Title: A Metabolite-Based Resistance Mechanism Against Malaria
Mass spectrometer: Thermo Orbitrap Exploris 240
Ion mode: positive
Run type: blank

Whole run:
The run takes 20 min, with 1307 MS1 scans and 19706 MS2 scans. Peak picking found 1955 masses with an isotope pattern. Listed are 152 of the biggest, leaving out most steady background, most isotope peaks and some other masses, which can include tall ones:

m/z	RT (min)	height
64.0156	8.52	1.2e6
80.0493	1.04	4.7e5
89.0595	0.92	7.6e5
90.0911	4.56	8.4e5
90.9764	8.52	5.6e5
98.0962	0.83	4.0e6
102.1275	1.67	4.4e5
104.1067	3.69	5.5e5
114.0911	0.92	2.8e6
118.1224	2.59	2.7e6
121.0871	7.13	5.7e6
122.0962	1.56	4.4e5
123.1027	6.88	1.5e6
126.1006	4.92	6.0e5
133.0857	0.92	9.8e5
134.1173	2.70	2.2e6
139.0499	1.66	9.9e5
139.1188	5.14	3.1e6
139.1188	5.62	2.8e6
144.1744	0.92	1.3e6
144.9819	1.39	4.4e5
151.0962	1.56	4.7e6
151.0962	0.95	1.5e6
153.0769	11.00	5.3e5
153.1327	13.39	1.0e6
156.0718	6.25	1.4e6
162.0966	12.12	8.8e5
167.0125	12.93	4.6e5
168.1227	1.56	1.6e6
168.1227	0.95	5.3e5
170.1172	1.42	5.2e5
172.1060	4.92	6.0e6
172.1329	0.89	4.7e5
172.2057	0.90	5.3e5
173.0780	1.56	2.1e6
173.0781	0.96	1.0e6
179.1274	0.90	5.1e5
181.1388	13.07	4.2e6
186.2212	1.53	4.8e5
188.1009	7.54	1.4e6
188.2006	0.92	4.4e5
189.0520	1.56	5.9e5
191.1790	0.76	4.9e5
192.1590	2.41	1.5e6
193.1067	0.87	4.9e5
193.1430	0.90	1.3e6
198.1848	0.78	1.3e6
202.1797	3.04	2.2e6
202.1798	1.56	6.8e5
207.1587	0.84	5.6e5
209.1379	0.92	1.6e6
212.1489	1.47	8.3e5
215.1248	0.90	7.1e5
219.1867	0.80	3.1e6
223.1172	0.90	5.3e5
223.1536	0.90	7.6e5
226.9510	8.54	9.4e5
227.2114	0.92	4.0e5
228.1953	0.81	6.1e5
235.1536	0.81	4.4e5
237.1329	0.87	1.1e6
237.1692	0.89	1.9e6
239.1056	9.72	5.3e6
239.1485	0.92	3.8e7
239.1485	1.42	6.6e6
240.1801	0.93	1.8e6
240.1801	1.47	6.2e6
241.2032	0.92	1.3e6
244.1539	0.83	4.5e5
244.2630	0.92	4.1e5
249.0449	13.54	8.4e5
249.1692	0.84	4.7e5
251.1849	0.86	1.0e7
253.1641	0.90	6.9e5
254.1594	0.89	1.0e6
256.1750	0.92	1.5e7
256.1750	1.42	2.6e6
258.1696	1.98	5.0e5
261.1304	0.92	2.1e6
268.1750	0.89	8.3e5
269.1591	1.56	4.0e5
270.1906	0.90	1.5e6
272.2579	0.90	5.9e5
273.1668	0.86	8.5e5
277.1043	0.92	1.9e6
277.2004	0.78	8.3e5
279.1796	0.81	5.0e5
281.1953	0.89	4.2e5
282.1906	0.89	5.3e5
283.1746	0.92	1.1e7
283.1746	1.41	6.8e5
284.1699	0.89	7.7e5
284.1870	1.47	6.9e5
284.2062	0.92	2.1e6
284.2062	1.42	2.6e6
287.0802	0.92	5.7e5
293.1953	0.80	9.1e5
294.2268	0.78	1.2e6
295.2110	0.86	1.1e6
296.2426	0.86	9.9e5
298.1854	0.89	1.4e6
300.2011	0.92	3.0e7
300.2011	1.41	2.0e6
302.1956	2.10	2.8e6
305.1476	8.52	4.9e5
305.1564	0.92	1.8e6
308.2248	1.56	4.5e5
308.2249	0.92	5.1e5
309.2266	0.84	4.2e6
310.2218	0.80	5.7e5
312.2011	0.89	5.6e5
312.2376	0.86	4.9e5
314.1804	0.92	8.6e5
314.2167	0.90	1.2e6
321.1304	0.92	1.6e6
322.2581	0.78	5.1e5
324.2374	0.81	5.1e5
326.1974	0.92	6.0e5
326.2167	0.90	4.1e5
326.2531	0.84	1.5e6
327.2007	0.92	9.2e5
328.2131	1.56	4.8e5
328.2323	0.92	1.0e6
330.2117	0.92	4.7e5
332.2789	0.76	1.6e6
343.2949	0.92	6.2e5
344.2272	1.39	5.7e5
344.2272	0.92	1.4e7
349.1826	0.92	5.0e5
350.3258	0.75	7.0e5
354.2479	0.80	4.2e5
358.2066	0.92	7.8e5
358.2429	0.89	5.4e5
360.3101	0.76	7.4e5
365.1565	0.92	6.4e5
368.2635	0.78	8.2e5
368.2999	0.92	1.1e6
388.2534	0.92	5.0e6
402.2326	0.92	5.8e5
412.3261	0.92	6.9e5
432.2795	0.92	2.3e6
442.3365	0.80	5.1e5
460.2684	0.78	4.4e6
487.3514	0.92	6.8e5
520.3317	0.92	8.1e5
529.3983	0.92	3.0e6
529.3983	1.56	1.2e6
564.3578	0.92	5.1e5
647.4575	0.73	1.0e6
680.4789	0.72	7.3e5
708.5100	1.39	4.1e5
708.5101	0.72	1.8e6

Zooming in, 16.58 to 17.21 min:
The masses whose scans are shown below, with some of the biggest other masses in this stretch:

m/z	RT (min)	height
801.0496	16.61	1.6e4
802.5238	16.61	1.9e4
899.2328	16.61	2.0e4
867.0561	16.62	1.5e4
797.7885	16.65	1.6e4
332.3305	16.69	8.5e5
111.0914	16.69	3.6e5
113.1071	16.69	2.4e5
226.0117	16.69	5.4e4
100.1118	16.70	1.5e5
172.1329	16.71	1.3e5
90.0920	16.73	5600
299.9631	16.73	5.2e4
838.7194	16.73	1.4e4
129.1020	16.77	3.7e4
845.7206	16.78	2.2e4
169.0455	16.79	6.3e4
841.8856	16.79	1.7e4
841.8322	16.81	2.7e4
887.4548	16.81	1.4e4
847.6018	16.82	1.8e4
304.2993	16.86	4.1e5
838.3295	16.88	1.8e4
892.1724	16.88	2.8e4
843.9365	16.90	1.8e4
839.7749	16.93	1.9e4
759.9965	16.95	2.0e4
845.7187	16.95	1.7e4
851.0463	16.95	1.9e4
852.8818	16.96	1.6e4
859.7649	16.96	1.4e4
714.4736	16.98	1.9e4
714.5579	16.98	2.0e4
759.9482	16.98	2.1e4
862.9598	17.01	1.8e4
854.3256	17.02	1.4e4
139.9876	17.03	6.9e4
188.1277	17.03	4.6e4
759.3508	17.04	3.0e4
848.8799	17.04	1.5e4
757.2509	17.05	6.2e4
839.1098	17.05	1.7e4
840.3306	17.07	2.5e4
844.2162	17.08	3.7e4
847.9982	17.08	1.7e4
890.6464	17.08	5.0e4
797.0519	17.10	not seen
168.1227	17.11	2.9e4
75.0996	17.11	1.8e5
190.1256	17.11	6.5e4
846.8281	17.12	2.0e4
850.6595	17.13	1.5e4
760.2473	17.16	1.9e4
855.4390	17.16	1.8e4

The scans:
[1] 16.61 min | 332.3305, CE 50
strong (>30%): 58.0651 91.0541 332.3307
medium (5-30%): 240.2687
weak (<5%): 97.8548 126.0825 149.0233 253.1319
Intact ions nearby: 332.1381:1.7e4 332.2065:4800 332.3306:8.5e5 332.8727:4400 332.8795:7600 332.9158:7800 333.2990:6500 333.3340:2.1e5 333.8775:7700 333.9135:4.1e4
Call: Composition C23H42N+; not identified further. Class: Benzene and substituted derivatives.
Peak formulas, by exact mass:
  332.3307 precursor
  240.2687 C16H34N+ loss of C7H8
  91.0541 C7H7+
  58.0651 C3H8N+

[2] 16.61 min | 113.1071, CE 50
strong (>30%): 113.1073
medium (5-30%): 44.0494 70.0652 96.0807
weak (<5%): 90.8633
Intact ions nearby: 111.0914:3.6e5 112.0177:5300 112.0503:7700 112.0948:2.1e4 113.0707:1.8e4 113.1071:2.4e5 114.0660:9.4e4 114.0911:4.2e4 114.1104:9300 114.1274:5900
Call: Composition C6H13N2+; not identified further.
Candidates for C6H12N2 [M+H]+, with the chance of each:
  2,4,5-trimethyl-2,3-dihydro-1H-imidazole, CC1=C(C)NC(C)N1: 0.06
  5,6-dimethyl-1,2,3,6-tetrahydropyrazine, CC1=NCCNC1C: 0.06
  1,2,3,6,7,8-hexahydro-1,4-diazocine, C1=NCCNCCC1: 0.06
  1-[(2R)-pyrrolidin-2-yl]ethanimine, CC(=N)C1CCCN1: 0.03
  not listed: 0.79
Peak formulas, by exact mass:
  113.1073 precursor
  96.0807 C6H10N+ loss of NH3
  70.0652 C4H8N+ loss of C2H5N
  44.0494 C2H6N+ loss of C4H7N

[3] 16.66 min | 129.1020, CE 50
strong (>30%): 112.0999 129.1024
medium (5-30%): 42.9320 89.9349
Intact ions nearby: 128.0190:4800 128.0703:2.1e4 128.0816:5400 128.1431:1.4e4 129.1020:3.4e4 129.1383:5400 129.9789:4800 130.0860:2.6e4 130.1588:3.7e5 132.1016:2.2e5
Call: Composition C6H13N2O+; not identified further.

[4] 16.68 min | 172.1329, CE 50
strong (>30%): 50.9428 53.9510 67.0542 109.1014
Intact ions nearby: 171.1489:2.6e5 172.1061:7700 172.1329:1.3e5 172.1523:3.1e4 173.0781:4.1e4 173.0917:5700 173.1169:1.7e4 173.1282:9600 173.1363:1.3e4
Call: Composition C9H18NO2+; not identified further.
Peak formulas, by exact mass:
  109.1014 C8H13+ loss of CH5NO2
  67.0542 C5H7+

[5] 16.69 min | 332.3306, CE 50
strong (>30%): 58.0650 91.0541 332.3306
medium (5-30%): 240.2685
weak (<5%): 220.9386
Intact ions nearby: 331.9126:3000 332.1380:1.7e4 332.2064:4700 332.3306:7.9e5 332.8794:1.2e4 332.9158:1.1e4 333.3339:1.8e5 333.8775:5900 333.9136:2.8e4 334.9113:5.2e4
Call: Benzyl-dimethyl-tetradecylammonium, CCCCCCCCCCCCCC[N+](C)(C)Cc1ccccc1 or a close isomer (C23H42N, [M]+). Class: Benzene and substituted derivatives.
Peak formulas, by exact mass:
  332.3306 precursor
  240.2685 C16H34N+ loss of C7H8
  91.0541 C7H7+
  58.0650 C3H8N+

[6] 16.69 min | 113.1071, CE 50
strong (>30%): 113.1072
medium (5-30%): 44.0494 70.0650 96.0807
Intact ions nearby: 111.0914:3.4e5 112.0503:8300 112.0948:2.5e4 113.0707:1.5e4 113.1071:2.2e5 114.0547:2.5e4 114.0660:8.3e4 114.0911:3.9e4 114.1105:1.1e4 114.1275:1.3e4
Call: Composition C6H13N2+; not identified further.
Candidates for C6H12N2 [M+H]+, with the chance of each:
  2,4,5-trimethyl-2,3-dihydro-1H-imidazole, CC1=C(C)NC(C)N1: 0.06
  5,6-dimethyl-1,2,3,6-tetrahydropyrazine, CC1=NCCNC1C: 0.06
  1,2,3,6,7,8-hexahydro-1,4-diazocine, C1=NCCNCCC1: 0.06
  1-[(2R)-pyrrolidin-2-yl]ethanimine, CC(=N)C1CCCN1: 0.03
  not listed: 0.79
Peak formulas, by exact mass:
  113.1072 precursor
  96.0807 C6H10N+ loss of NH3
  70.0650 C4H8N+ loss of C2H5N
  44.0494 C2H6N+ loss of C4H7N

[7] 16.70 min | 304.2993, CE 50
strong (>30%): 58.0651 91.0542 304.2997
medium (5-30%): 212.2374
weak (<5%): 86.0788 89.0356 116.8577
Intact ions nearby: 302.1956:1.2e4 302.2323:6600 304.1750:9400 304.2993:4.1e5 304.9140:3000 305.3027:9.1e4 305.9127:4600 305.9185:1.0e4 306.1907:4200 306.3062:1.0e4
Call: Composition C21H38N+; not identified further. Class: Benzene and substituted derivatives.
Peak formulas, by exact mass:
  304.2997 precursor
  212.2374 C14H30N+ loss of C7H8
  91.0542 C7H7+
  58.0651 C3H8N+

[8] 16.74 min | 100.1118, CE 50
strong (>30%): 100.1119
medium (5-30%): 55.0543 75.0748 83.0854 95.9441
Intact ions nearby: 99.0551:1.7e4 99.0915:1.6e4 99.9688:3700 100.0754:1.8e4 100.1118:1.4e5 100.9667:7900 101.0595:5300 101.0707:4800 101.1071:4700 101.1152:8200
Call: Composition C6H14N+; not identified further.
Peak formulas, by exact mass:
  100.1119 precursor
  83.0854 C6H11+ loss of NH3
  55.0543 C4H7+ loss of C2H7N

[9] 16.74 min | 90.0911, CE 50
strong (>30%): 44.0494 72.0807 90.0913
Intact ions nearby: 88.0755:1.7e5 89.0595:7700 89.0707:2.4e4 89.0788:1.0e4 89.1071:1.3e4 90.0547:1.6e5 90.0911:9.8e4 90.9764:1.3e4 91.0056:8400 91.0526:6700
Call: Ion C4H12NO+, likely [M+H]+ of C4H11NO; structure open. Class: Organonitrogen compounds.
Candidates for C4H11NO [M+H]+, with the chance of each:
  2-(ethylamino)ethanol, CCNCCO: 0.27
  Dimethylethanolamine, CN(C)CCO: 0.25
  3-(methylamino)propan-1-ol, CNCCCO: 0.05
  not listed: 0.43
Peak formulas, by exact mass:
  90.0913 precursor
  72.0807 C4H10N+ loss of H2O
  44.0494 C2H6N+ loss of C2H6O

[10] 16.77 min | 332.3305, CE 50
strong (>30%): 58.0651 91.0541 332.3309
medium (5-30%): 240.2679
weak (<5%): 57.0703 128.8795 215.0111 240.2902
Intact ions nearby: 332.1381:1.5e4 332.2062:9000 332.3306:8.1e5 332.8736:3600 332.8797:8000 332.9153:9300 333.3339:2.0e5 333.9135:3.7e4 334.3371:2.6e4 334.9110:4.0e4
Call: Composition C23H42N+; not identified further. Class: Benzene and substituted derivatives.
Peak formulas, by exact mass:
  332.3309 precursor
  240.2679 C16H34N+ loss of C7H8
  91.0541 C7H7+
  58.0651 C3H8N+

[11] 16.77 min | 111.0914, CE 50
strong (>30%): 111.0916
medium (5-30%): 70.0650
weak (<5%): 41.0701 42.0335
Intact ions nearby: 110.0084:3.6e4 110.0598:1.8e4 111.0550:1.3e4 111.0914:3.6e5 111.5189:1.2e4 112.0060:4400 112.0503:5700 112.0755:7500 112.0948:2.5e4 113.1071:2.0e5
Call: Composition C6H11N2+; not identified further.
Peak formulas, by exact mass:
  111.0916 precursor
  70.0650 C4H8N+ loss of C2H3N
  42.0335 C2H4N+ loss of C4H7N

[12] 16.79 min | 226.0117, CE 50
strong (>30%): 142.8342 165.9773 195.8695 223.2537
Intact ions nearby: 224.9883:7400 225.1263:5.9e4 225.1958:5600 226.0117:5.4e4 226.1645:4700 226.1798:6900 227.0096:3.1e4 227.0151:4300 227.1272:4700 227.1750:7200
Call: Likely inorganic or metal-containing ion.

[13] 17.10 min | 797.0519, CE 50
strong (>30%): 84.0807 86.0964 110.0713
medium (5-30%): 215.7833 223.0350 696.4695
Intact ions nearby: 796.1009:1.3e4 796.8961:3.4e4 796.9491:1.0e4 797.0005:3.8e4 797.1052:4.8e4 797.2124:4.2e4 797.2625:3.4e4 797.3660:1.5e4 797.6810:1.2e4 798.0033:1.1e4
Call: No formula scored well. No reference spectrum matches.

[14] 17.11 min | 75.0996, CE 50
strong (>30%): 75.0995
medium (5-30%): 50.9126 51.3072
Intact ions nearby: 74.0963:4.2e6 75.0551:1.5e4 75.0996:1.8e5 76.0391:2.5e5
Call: Composition C4H12N+; not identified further. The selected precursor is its M+1 isotope peak.

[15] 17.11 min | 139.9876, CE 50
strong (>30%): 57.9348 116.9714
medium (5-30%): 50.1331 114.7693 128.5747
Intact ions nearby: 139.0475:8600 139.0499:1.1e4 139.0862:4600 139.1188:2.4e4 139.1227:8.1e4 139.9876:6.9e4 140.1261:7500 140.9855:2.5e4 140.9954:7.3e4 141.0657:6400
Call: Likely inorganic or metal-containing ion. This scan alone may not settle the call.

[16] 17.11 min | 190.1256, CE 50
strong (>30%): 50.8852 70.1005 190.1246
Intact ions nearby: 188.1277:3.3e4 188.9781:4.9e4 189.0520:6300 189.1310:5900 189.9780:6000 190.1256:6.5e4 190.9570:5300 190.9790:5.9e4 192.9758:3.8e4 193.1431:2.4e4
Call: Composition C9H20NOS+; not identified further. This scan alone may not settle the call. Some main peaks are unassigned, so the spectrum may be mixed.

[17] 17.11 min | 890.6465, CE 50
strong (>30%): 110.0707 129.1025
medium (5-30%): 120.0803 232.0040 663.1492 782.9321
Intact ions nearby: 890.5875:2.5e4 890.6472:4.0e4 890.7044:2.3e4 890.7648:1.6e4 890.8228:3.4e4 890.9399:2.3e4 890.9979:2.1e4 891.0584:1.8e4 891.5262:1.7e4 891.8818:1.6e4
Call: No formula scored well. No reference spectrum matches. The spectrum may be mixed.

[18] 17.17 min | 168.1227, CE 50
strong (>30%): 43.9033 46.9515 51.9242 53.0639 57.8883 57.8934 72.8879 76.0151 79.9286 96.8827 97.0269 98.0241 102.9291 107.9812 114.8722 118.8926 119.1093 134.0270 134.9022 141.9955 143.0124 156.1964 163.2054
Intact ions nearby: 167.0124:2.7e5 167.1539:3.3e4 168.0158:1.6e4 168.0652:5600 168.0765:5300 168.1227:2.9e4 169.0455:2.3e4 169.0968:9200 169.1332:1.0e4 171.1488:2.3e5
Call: Composition C6H18NO4+; not identified further. Another ion of the same compound would help confirm this. Some main peaks are unassigned, so the spectrum may be mixed. The spectrum may be mixed.

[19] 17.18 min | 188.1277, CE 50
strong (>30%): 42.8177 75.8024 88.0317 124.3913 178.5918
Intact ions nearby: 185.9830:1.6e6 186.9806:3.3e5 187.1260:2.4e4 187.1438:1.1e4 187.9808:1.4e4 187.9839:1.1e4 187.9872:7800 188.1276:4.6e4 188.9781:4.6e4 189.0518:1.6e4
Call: Best ion formula, uncertain: C9H18NO3+. This scan alone may not settle the call. Some main peaks are unassigned, so the spectrum may be mixed. The spectrum may be mixed.

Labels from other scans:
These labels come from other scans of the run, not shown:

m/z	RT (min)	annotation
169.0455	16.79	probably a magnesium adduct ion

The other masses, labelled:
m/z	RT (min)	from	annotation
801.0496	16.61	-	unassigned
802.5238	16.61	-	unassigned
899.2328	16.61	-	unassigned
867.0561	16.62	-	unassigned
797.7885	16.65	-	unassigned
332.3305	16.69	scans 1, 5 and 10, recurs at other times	Benzyl-dimethyl-tetradecylammonium or an isomer, C23H42N [M]+, usually a lab contaminant (perhaps background, or a peak's tail)
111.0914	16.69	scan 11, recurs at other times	C6H11N2+ (perhaps background, or a peak's tail)
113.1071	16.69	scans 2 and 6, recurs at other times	C6H13N2+ (perhaps background, or a peak's tail)
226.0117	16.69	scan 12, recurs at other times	probably an inorganic or metal-containing ion (perhaps background, or a peak's tail)
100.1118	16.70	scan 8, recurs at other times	C6H14N+ (perhaps background, or a peak's tail)
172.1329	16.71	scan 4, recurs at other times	C9H18NO2+ (perhaps background, or a peak's tail)
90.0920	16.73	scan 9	probably C4H11NO [M+H]+
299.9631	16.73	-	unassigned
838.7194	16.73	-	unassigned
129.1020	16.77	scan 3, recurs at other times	C6H13N2O+ (perhaps background, or a peak's tail)
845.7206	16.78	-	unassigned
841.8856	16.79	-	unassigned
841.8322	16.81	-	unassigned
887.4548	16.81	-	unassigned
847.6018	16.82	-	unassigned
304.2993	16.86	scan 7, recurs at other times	C21H38N+ (perhaps background, or a peak's tail)
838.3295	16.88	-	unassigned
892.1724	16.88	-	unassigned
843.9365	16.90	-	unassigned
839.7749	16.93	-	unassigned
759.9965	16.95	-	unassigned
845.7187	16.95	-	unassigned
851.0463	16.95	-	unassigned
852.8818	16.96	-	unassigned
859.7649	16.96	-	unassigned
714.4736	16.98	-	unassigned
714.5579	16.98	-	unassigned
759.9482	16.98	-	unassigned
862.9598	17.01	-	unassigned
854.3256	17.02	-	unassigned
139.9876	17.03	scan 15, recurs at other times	probably an inorganic or metal-containing ion (perhaps background, or a peak's tail)
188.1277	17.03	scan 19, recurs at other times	tentatively C9H18NO3+ (the spectrum may be mixed) (perhaps background, or a peak's tail)
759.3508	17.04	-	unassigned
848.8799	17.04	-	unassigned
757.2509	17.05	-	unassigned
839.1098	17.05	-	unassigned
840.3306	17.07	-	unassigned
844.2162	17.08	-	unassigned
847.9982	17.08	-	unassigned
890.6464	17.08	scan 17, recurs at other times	unassigned (perhaps background, or a peak's tail)
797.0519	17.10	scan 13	unassigned
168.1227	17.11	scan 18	probably C6H18NO4+ (the spectrum may be mixed)
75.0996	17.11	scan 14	perhaps an isotope peak of C4H12N+
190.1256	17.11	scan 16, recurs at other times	probably C9H20NOS+ (the spectrum may be mixed) (perhaps background, or a peak's tail)
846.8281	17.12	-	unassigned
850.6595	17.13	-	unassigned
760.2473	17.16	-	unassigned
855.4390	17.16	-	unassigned